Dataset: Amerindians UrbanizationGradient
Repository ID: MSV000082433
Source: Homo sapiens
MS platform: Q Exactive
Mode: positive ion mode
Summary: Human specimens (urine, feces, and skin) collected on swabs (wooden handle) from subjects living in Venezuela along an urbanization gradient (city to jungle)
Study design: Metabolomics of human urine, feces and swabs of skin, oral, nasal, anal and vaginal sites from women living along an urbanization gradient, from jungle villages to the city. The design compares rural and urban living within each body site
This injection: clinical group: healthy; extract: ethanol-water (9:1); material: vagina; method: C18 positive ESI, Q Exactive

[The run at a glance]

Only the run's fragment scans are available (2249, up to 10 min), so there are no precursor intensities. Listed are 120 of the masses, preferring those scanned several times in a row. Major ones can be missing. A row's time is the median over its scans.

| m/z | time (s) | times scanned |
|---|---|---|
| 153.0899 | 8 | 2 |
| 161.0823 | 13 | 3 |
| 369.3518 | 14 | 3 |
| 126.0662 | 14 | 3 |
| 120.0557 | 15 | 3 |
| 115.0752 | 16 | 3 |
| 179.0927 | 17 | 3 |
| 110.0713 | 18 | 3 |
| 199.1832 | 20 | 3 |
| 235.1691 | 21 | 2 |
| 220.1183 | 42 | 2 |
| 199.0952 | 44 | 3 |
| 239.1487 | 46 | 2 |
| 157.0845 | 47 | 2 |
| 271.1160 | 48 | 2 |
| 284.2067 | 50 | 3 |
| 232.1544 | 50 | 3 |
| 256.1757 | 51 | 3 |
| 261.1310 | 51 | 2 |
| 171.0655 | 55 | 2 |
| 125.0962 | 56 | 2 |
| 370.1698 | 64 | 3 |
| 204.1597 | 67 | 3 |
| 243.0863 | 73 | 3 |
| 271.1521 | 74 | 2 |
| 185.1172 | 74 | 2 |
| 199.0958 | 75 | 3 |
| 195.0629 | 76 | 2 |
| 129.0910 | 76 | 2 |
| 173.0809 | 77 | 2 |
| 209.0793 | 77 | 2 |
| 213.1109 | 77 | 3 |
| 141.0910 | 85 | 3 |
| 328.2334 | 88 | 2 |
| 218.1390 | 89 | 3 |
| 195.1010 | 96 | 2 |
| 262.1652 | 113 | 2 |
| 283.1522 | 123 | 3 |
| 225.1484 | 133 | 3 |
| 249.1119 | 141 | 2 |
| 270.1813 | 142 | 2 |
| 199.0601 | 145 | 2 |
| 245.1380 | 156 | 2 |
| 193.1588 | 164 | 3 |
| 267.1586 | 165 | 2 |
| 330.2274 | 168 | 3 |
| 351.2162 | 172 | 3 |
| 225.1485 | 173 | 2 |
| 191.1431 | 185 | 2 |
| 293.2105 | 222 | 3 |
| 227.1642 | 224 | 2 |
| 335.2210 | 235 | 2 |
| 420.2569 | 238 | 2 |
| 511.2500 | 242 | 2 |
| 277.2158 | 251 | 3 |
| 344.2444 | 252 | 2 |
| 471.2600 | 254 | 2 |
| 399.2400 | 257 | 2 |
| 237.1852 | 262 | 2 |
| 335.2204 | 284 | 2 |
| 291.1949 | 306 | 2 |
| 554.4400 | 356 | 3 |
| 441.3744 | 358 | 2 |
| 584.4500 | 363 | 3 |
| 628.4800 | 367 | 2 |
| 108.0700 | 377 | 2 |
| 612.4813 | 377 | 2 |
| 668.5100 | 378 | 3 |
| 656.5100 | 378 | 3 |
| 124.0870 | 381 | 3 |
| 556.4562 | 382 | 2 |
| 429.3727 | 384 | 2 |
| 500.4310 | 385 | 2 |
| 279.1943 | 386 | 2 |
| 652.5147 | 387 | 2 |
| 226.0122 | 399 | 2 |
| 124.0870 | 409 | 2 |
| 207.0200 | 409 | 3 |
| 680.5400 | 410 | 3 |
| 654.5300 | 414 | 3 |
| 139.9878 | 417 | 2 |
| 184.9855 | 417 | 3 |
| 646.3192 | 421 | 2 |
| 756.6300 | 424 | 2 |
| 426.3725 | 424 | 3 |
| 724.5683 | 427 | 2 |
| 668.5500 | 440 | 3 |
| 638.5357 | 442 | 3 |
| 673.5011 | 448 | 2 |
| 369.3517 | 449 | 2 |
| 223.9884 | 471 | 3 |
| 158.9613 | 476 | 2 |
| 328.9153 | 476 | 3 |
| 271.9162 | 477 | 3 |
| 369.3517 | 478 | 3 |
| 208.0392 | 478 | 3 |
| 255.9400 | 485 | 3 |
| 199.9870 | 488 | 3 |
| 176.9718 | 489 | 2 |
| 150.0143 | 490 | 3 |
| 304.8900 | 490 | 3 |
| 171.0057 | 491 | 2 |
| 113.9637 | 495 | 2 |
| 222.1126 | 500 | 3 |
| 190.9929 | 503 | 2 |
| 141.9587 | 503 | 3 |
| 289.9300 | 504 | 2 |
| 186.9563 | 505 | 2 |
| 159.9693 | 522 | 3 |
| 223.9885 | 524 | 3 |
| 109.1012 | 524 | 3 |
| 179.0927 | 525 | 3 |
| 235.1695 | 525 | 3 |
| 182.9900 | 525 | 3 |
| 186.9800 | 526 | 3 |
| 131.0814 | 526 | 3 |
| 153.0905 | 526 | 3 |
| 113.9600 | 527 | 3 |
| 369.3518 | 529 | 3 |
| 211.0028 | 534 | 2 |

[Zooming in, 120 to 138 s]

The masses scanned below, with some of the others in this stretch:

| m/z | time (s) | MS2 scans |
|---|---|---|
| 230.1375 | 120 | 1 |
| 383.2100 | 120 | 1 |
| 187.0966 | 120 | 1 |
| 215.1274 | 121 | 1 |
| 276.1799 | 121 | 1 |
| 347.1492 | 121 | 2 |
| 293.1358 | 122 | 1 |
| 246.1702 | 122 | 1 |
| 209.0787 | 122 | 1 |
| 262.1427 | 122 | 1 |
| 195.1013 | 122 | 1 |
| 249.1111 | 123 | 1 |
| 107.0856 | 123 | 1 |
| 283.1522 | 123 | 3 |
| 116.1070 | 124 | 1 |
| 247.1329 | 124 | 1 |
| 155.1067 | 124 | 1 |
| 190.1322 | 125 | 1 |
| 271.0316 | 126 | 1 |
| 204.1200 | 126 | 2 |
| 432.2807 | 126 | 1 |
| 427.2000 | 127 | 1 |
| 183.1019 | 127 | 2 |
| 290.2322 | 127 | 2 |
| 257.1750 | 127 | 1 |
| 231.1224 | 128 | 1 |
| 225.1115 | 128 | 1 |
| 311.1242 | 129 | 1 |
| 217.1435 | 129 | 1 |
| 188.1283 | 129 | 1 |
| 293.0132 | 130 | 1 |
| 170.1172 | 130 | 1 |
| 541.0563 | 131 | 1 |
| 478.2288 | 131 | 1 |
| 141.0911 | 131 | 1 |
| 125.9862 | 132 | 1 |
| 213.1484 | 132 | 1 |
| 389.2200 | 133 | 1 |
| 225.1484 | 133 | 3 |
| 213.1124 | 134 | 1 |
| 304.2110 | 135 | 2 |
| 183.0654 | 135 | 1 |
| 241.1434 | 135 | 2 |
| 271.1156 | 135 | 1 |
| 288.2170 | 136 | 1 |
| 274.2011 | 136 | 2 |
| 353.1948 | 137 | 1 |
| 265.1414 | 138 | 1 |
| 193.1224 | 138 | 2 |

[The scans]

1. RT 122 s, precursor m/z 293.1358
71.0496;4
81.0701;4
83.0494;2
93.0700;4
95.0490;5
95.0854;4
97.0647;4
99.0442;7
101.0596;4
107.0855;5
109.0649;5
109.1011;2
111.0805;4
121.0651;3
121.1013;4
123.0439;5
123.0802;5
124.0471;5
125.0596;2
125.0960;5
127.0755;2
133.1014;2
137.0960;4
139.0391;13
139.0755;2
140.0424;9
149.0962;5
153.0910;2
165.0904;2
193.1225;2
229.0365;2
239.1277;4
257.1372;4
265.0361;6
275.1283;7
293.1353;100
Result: Likely formula C14H22O5 ([M+Na]+, ion C14H22NaO5+). (p = 0.73).
Peak formulas, by exact mass:
m/z 71.0496 C4H7O+
m/z 81.0701 C6H9+
m/z 83.0494 C5H7O+
m/z 93.0700 C7H9+
m/z 95.0490 C6H7O+
m/z 95.0854 C7H11+
m/z 97.0647 C6H9O+
m/z 99.0442 C5H7O2+
m/z 101.0596 C5H9O2+
m/z 107.0855 C8H11+
m/z 109.0649 C7H9O+
m/z 109.1011 C8H13+
m/z 111.0805 C7H11O+
m/z 121.0651 C8H9O+
m/z 123.0439 C7H7O2+
m/z 125.0596 C7H9O2+
m/z 127.0755 C7H11O2+
m/z 137.0960 C9H13O+
m/z 139.0391 C7H7O3+
m/z 139.0755 C8H11O2+
m/z 153.0910 C9H13O2+
m/z 165.0904 C10H13O2+
m/z 193.1225 C12H17O2+
m/z 239.1277 C13H19O4+ (loss of CH3NaO)
m/z 293.1353 precursor

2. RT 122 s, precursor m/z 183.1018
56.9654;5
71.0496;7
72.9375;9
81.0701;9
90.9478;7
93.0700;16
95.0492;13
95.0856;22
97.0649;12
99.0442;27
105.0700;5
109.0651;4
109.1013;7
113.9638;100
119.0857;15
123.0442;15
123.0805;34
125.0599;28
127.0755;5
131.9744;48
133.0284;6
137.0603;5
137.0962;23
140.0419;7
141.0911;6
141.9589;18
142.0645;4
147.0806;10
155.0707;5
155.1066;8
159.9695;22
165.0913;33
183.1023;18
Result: Likely formula C10H14O3 ([M+H]+, ion C10H15O3+). (p = 0.77).
Peak formulas, by exact mass:
m/z 71.0496 C4H7O+
m/z 81.0701 C6H9+
m/z 93.0700 C7H9+ (loss of C3H6O3)
m/z 95.0492 C6H7O+ (loss of C4H8O2)
m/z 95.0856 C7H11+ (loss of C3H4O3)
m/z 97.0649 C6H9O+ (loss of C4H6O2)
m/z 99.0442 C5H7O2+ (loss of C5H8O)
m/z 105.0700 C8H9+ (loss of C2H6O3)
m/z 109.0651 C7H9O+ (loss of C3H6O2)
m/z 109.1013 C8H13+ (loss of C2H2O3)
m/z 119.0857 C9H11+ (loss of CH2O2 + H2O)
m/z 123.0442 C7H7O2+ (loss of C3H8O)
m/z 125.0599 C7H9O2+ (loss of C3H6O)
m/z 127.0755 C7H11O2+ (loss of C3H4O)
m/z 137.0603 C8H9O2+ (loss of C2H6O)
m/z 137.0962 C9H13O+ (loss of CH2O2)
m/z 141.0911 C8H13O2+ (loss of C2H2O)
m/z 147.0806 C10H11O+ (loss of 2 H2O)
m/z 155.0707 C8H11O3+ (loss of C2H4)
m/z 155.1066 C9H15O2+ (loss of CO)
m/z 165.0913 C10H13O2+ (loss of H2O)
m/z 183.1023 precursor

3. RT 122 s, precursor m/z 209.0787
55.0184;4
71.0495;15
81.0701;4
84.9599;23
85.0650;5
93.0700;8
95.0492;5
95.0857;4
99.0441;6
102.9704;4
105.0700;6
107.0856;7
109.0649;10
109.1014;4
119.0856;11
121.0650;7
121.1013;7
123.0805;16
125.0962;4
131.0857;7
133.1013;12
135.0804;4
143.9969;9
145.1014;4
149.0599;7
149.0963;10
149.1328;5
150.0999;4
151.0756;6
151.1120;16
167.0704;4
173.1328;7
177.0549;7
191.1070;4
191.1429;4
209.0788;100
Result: Ion formula probably C9H14NaO4+. (p = 0.56).
Peak formulas, by exact mass:
m/z 55.0184 C3H3O+
m/z 71.0495 C4H7O+
m/z 81.0701 C6H9+
m/z 85.0650 C5H9O+
m/z 93.0700 C7H9+
m/z 95.0492 C6H7O+
m/z 95.0857 C7H11+
m/z 99.0441 C5H7O2+
m/z 105.0700 C8H9+
m/z 107.0856 C8H11+
m/z 109.0649 C7H9O+
m/z 121.0650 C8H9O+
m/z 149.0599 C9H9O2+
m/z 151.0756 C9H11O2+
m/z 167.0704 C9H11O3+
m/z 209.0788 precursor

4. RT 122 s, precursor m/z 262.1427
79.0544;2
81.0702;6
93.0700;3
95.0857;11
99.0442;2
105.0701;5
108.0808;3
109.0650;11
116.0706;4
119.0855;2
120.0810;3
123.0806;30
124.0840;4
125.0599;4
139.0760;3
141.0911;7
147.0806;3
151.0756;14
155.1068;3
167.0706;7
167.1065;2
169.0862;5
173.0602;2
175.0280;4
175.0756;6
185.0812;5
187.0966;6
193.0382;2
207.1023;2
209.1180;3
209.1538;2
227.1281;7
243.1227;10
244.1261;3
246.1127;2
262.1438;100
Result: Ion formula probably C15H20NO3+. (p = 0.72).
Peak formulas, by exact mass:
m/z 79.0544 C6H7+
m/z 81.0702 C6H9+
m/z 93.0700 C7H9+
m/z 95.0857 C7H11+
m/z 99.0442 C5H7O2+
m/z 105.0701 C8H9+
m/z 108.0808 C7H10N+
m/z 109.0650 C7H9O+
m/z 116.0706 C5H10NO2+
m/z 119.0855 C9H11+
m/z 120.0810 C8H10N+
m/z 125.0599 C7H9O2+
m/z 139.0760 C8H11O2+
m/z 141.0911 C8H13O2+
m/z 147.0806 C10H11O+
m/z 151.0756 C9H11O2+
m/z 155.1068 C9H15O2+
m/z 167.0706 C9H11O3+ (loss of C6H9N)
m/z 167.1065 C10H15O2+ (loss of C5H5NO)
m/z 169.0862 C9H13O3+ (loss of C6H7N)
m/z 173.0602 C11H9O2+ (loss of C4H11NO)
m/z 175.0756 C11H11O2+ (loss of C4H9NO)
m/z 207.1023 C12H15O3+ (loss of C3H5N)
m/z 209.1180 C12H17O3+ (loss of C3H3N)
m/z 246.1127 C14H16NO3+ (loss of CH4)
m/z 262.1438 precursor

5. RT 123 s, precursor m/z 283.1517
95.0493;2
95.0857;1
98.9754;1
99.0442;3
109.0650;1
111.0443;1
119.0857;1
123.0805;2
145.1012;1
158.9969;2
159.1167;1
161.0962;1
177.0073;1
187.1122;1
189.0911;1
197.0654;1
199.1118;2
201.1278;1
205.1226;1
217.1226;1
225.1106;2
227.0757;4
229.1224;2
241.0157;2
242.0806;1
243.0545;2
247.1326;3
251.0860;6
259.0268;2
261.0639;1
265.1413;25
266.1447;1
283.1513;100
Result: Ion formula probably C13H24NaO5+. A better scan would help confirm this. (p = 0.85).
Peak formulas, by exact mass:
m/z 95.0493 C6H7O+
m/z 95.0857 C7H11+
m/z 99.0442 C5H7O2+
m/z 109.0650 C7H9O+
m/z 111.0443 C6H7O2+
m/z 119.0857 C9H11+
m/z 145.1012 C11H13+
m/z 159.1167 C12H15+
m/z 161.0962 C11H13O+
m/z 187.1122 C13H15O+
m/z 205.1226 C13H17O2+
m/z 225.1106 C10H18NaO4+ (loss of C3H6O)
m/z 265.1413 C13H22NaO4+ (loss of H2O)
m/z 283.1513 precursor

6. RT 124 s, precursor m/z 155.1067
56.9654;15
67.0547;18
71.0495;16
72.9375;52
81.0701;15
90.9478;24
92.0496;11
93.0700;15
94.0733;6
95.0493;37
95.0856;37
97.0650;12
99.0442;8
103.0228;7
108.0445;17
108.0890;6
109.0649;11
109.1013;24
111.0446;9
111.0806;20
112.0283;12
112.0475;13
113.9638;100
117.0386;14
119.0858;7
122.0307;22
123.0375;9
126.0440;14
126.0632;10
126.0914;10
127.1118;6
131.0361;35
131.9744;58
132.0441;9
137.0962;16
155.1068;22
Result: The ion is C9H15O2+. A better scan would help confirm this. Much of the strong signal is not assigned to this ion.

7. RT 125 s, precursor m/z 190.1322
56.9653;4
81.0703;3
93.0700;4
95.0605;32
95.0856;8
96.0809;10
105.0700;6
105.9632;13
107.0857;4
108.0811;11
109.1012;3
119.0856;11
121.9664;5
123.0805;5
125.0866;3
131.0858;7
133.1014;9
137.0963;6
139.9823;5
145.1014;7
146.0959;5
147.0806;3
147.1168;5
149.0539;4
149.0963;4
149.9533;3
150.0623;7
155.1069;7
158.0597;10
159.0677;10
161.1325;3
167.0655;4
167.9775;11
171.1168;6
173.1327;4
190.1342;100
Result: Likely formula C11H15N3 ([M+H]+, ion C11H16N3+).

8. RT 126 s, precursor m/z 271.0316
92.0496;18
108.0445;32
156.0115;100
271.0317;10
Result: Level 2: sulfamethizole | C9H10N4O2S2 | [M+H]+ | Cc1nnc(NS(=O)(=O)c2ccc(N)cc2)s1.
Peak formulas, by exact mass:
m/z 92.0496 C6H6N+ (*c1ccc(N)cc1)
m/z 108.0445 C6H6NO+
m/z 156.0115 C6H6NO2S+ (*S(=O)(=O)c1ccc(N)cc1)
m/z 271.0317 precursor

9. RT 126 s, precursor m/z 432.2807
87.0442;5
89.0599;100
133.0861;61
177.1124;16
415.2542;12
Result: [M+NH4]+ of C18H38O10, probably Nonaethylene glycol, OCCOCCOCCOCCOCCOCCOCCOCCOCCO. (p = 0.88).
Ranked candidates for C18H38O10 [M+NH4]+:
88% Nonaethylene glycol, OCCOCCOCCOCCOCCOCCOCCOCCOCCO
12% something else
Peak formulas, by exact mass:
m/z 87.0442 C4H7O2+
m/z 89.0599 C4H9O2+ (*CCOCCO)
m/z 177.1124 C8H17O4+ (*CCOCCOCCOCCO)
m/z 415.2542 C18H39O10+ (loss of NH3)

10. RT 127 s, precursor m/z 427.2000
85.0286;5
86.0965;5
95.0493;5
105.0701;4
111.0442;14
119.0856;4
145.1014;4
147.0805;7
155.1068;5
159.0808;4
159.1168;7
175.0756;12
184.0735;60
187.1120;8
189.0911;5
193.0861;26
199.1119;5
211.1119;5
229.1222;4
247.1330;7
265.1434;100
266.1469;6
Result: Likely calcium adduct ion: CaC18H33N3O6+. (p = 0.51)

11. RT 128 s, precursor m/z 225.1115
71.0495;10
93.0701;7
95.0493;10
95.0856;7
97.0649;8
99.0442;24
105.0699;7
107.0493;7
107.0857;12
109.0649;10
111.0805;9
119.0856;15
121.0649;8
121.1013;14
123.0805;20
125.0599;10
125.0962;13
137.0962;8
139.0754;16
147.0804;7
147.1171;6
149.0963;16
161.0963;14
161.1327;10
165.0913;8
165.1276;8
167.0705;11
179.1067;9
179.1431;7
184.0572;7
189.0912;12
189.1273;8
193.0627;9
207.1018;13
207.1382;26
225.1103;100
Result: Losses from the precursor: H2O to 207.1018, 2 H2O to 189.0912, CH2O2 to 179.1067, CH2O2 + H2O to 161.0963. Low-mass fragments fit 165.1276 C11H17O+, 147.1171 C11H15+, 137.0962 C9H13O+, 125.0599 C7H9O2+, 121.0649 C8H9O+, 119.0856 C9H11+, 111.0805 C7H11O+, 109.0649 C7H9O+, 107.0857 C8H11+, 107.0493 C7H7O+, 105.0699 C8H9+, 99.0442 C5H7O2+, 97.0649 C6H9O+, 95.0856 C7H11+, 95.0493 C6H7O+, 93.0701 C7H9+, 71.0495 C4H7O+. Formula: undetermined. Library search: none.

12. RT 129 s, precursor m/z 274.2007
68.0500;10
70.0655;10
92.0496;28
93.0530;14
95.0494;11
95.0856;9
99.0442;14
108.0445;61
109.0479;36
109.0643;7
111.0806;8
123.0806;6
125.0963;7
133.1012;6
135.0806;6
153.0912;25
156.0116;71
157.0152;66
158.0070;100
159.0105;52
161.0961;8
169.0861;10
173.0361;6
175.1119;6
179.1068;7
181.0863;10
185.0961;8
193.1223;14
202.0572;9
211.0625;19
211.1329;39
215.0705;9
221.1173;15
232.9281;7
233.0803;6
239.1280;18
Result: Ion formula probably C14H28NO4+. A better scan would help confirm this. Much of the strong signal is not assigned to this ion.

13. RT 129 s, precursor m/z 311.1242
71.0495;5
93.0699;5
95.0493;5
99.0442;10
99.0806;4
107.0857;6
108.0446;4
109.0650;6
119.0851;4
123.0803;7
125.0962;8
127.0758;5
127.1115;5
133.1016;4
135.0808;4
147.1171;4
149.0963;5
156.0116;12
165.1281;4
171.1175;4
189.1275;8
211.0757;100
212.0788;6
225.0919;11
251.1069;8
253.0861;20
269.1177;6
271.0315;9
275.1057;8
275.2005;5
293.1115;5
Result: Low-mass fragments fit 127.0758 C7H11O2+, 109.0650 C7H9O+, 107.0857 C8H11+, 99.0442 C5H7O2+, 95.0493 C6H7O+, 71.0495 C4H7O+. Tentative formulas, best first: C14H19N2O6+, score 0.33. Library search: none.

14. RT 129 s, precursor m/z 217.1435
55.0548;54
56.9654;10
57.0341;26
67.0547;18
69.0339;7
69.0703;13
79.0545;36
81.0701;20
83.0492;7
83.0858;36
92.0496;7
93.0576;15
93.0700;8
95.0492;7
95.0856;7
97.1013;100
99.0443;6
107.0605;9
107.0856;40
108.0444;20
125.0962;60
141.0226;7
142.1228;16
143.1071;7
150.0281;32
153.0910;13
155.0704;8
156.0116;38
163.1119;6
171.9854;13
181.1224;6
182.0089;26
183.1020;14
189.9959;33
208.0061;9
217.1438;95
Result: Tentatively the lipid MG 8:0;O (C11H22O5, [M+H-H2O]+). (p = 0.62).
Peak formulas, by exact mass:
m/z 55.0548 C4H7+
m/z 57.0341 C3H5O+
m/z 67.0547 C5H7+
m/z 69.0339 C4H5O+
m/z 69.0703 C5H9+
m/z 79.0545 C6H7+
m/z 81.0701 C6H9+
m/z 83.0492 C5H7O+
m/z 83.0858 C6H11+
m/z 93.0700 C7H9+
m/z 95.0492 C6H7O+
m/z 95.0856 C7H11+
m/z 97.1013 C7H13+
m/z 99.0443 C5H7O2+
m/z 107.0856 C8H11+
m/z 143.1071 C8H15O2+ (loss of C3H6O2)
m/z 153.0910 C9H13O2+
m/z 155.0704 C8H11O3+
m/z 163.1119 C11H15O+ (loss of 3 H2O)
m/z 181.1224 C11H17O2+ (loss of 2 H2O)
m/z 183.1020 C10H15O3+
m/z 217.1438 precursor

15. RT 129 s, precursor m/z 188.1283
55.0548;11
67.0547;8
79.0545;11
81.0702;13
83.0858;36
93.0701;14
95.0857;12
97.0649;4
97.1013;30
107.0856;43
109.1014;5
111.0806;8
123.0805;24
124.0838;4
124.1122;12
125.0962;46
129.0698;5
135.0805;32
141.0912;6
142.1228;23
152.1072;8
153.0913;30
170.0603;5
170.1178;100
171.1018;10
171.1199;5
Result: Tentatively 9-amino-9-oxononanoic acid, NC(=O)CCCCCCCC(=O)O (C9H17NO3, [M+H]+). (p = 0.51). Class: Fatty Acyls.
Ranked candidates for C9H17NO3 [M+H]+:
51% 9-amino-9-oxononanoic acid, NC(=O)CCCCCCCC(=O)O
7% 8-amino-7-oxononanoic acid, CC(N)C(=O)CCCCCC(=O)O
5% 8-amino-2-methyl-8-oxooctanoic acid, CC(CCCCCC(N)=O)C(=O)O
37% something else
Peak formulas, by exact mass:
m/z 55.0548 C4H7+
m/z 67.0547 C5H7+
m/z 79.0545 C6H7+
m/z 81.0702 C6H9+
m/z 83.0858 C6H11+
m/z 93.0701 C7H9+
m/z 95.0857 C7H11+ (loss of C2H7NO3)
m/z 97.0649 C6H9O+ (loss of C3H9NO2)
m/z 97.1013 C7H13+ (loss of C2H5NO3)
m/z 107.0856 C8H11+
m/z 109.1014 C8H13+ (loss of CH5NO3)
m/z 111.0806 C7H11O+ (loss of C2H7NO2)
m/z 124.1122 C8H14N+ (loss of CH2O2 + H2O)
m/z 141.0912 C8H13O2+ (loss of CH5NO)
m/z 142.1228 C8H16NO+ (loss of CH2O2)
m/z 152.1072 C9H14NO+ (loss of 2 H2O)
m/z 153.0913 C9H13O2+ (loss of H2O + NH3)
m/z 170.1178 C9H16NO2+ (loss of H2O)
m/z 171.1018 C9H15O3+ (loss of NH3)

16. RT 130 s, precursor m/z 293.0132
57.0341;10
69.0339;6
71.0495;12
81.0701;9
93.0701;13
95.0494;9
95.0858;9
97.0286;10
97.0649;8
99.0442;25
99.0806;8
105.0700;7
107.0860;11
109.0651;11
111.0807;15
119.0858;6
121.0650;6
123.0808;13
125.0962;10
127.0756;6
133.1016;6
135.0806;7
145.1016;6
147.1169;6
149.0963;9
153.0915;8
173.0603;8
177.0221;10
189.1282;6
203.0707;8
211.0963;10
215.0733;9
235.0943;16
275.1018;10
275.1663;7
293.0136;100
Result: Comes out with scan 8, and together they fit one molecule, C9H10N4O2S2, as [M+H]+ there and [M+Na]+ here. The ion is then C9H10N4NaO2S2+.

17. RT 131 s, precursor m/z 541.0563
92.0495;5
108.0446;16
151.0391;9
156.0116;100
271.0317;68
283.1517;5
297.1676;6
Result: Comes out with scan 8, and together they fit one molecule, C9H10N4O2S2, as [M+H]+ there and [2M+H]+ here. From this scan alone: The ion at 271.0317 would be the monomer if this is a proton-bound dimer. Low-mass fragments fit 108.0446 C6H6NO+, 92.0495 C6H6N+. Formula: undetermined. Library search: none.

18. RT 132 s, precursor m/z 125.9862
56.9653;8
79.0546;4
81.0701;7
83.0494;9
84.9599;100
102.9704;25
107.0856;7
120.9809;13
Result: Formula: undetermined. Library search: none.

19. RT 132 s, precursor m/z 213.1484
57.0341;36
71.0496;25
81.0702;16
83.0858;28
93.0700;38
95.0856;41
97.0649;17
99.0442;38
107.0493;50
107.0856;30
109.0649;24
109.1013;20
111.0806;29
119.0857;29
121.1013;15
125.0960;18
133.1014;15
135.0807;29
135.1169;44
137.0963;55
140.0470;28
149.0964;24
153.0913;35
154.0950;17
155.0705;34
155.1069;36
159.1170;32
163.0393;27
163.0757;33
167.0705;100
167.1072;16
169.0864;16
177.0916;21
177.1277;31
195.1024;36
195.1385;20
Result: Likely formula C12H20O3 ([M+H]+, ion C12H21O3+). (p = 0.94).
Peak formulas, by exact mass:
m/z 57.0341 C3H5O+
m/z 71.0496 C4H7O+
m/z 81.0702 C6H9+
m/z 83.0858 C6H11+
m/z 93.0700 C7H9+
m/z 95.0856 C7H11+
m/z 97.0649 C6H9O+
m/z 99.0442 C5H7O2+
m/z 107.0493 C7H7O+
m/z 107.0856 C8H11+
m/z 109.0649 C7H9O+
m/z 109.1013 C8H13+
m/z 111.0806 C7H11O+
m/z 119.0857 C9H11+
m/z 137.0963 C9H13O+ (loss of C3H8O2)
m/z 153.0913 C9H13O2+ (loss of C3H8O)
m/z 155.0705 C8H11O3+ (loss of C4H10)
m/z 155.1069 C9H15O2+ (loss of C3H6O)
m/z 159.1170 C12H15+ (loss of 3 H2O)
m/z 167.1072 C10H15O2+ (loss of C2H6O)
m/z 169.0864 C9H13O3+ (loss of C3H8)
m/z 177.1277 C12H17O+ (loss of 2 H2O)
m/z 195.1385 C12H19O2+ (loss of H2O)

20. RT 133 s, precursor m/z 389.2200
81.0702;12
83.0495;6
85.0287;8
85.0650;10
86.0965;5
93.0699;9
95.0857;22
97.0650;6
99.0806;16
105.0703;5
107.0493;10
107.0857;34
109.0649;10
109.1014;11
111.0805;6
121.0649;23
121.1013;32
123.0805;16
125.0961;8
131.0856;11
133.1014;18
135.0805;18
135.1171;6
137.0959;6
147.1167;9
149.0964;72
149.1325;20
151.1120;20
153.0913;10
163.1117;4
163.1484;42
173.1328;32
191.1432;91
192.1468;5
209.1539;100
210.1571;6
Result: Low-mass fragments fit 173.1328 C13H17+, 163.1484 C12H19+, 151.1120 C10H15O+, 149.1325 C11H17+, 147.1167 C11H15+, 131.0856 C10H11+, 121.0649 C8H9O+, 111.0805 C7H11O+, 109.1014 C8H13+, 109.0649 C7H9O+, 107.0857 C8H11+, 107.0493 C7H7O+, 99.0806 C6H11O+, 97.0650 C6H9O+, 95.0857 C7H11+, 93.0699 C7H9+, 85.0650 C5H9O+, 85.0287 C4H5O2+, 83.0495 C5H7O+, 81.0702 C6H9+. Formula: undetermined. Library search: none.

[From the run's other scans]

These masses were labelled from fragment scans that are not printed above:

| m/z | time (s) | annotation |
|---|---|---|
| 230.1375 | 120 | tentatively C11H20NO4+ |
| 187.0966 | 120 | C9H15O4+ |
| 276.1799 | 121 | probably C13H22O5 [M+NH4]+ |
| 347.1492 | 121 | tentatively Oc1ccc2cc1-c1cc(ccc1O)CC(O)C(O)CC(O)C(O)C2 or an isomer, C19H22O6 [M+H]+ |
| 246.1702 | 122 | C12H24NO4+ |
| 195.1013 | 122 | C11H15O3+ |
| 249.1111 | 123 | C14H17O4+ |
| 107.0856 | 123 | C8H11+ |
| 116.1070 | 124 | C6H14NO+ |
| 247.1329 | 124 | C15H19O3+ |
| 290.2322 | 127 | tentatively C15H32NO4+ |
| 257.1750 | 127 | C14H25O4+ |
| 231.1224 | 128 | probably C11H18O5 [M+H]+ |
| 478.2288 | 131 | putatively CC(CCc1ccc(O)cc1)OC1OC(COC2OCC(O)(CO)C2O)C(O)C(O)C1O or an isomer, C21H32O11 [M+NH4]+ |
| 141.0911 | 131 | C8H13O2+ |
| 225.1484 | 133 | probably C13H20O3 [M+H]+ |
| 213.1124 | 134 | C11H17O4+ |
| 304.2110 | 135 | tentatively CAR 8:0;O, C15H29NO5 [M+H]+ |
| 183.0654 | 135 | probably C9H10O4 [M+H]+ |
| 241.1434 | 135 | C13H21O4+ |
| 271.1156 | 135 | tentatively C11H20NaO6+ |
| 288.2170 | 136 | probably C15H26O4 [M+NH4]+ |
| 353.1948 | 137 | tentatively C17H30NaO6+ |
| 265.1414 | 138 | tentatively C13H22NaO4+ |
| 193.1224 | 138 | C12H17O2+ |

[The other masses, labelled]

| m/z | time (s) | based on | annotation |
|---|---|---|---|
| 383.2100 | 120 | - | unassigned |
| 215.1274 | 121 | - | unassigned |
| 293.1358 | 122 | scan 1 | probably C14H22O5 [M+Na]+ |
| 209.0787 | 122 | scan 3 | tentatively C9H14NaO4+ |
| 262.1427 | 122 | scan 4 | tentatively C15H20NO3+ |
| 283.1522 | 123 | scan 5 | tentatively C13H24NaO5+ |
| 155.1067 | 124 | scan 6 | probably C9H15O2+ (the spectrum may be mixed) |
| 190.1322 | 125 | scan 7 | probably C11H15N3 [M+H]+ |
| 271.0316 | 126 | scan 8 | putatively sulfamethizole, C9H10N4O2S2 [M+H]+, often an added standard |
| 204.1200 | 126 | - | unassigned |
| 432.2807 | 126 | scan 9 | likely Nonaethylene glycol, C18H38O10 [M+NH4]+, usually a lab contaminant |
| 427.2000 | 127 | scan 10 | probably a calcium adduct ion |
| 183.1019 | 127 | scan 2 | probably C10H14O3 [M+H]+ |
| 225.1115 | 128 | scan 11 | unassigned |
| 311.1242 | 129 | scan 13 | unassigned |
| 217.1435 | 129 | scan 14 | tentatively MG 8:0;O, C11H22O5 [M+H-H2O]+ |
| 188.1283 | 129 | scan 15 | tentatively 9-amino-9-oxononanoic acid, C9H17NO3 [M+H]+ |
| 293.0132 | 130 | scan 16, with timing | probably [M+Na]+ of the molecule that gives 271.0316 (putatively sulfamethizole), often an added standard |
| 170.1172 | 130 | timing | probably [M+H-H2O]+ of the molecule that gives 188.1283 (tentatively 9-amino-9-oxononanoic acid) |
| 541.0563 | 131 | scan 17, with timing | probably [2M+H]+ of the molecule that gives 271.0316 (putatively sulfamethizole), often an added standard |
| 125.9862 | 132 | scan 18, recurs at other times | unassigned (perhaps background, or a peak's tail) |
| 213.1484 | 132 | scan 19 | probably C12H20O3 [M+H]+ |
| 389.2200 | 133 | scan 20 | unassigned |
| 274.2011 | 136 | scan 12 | tentatively C14H28NO4+ (the spectrum may be mixed) |

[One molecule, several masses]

- At 126 s, 3 masses probably come from one molecule, putatively sulfamethizole (C9H10N4O2S2), often an added standard: 271.0316 [M+H]+, 293.0132 [M+Na]+ and 541.0563 [2M+H]+.
- At 129 s, 2 masses probably come from one molecule, tentatively 9-amino-9-oxononanoic acid (C9H17NO3): 188.1283 [M+H]+ and 170.1172 [M+H-H2O]+.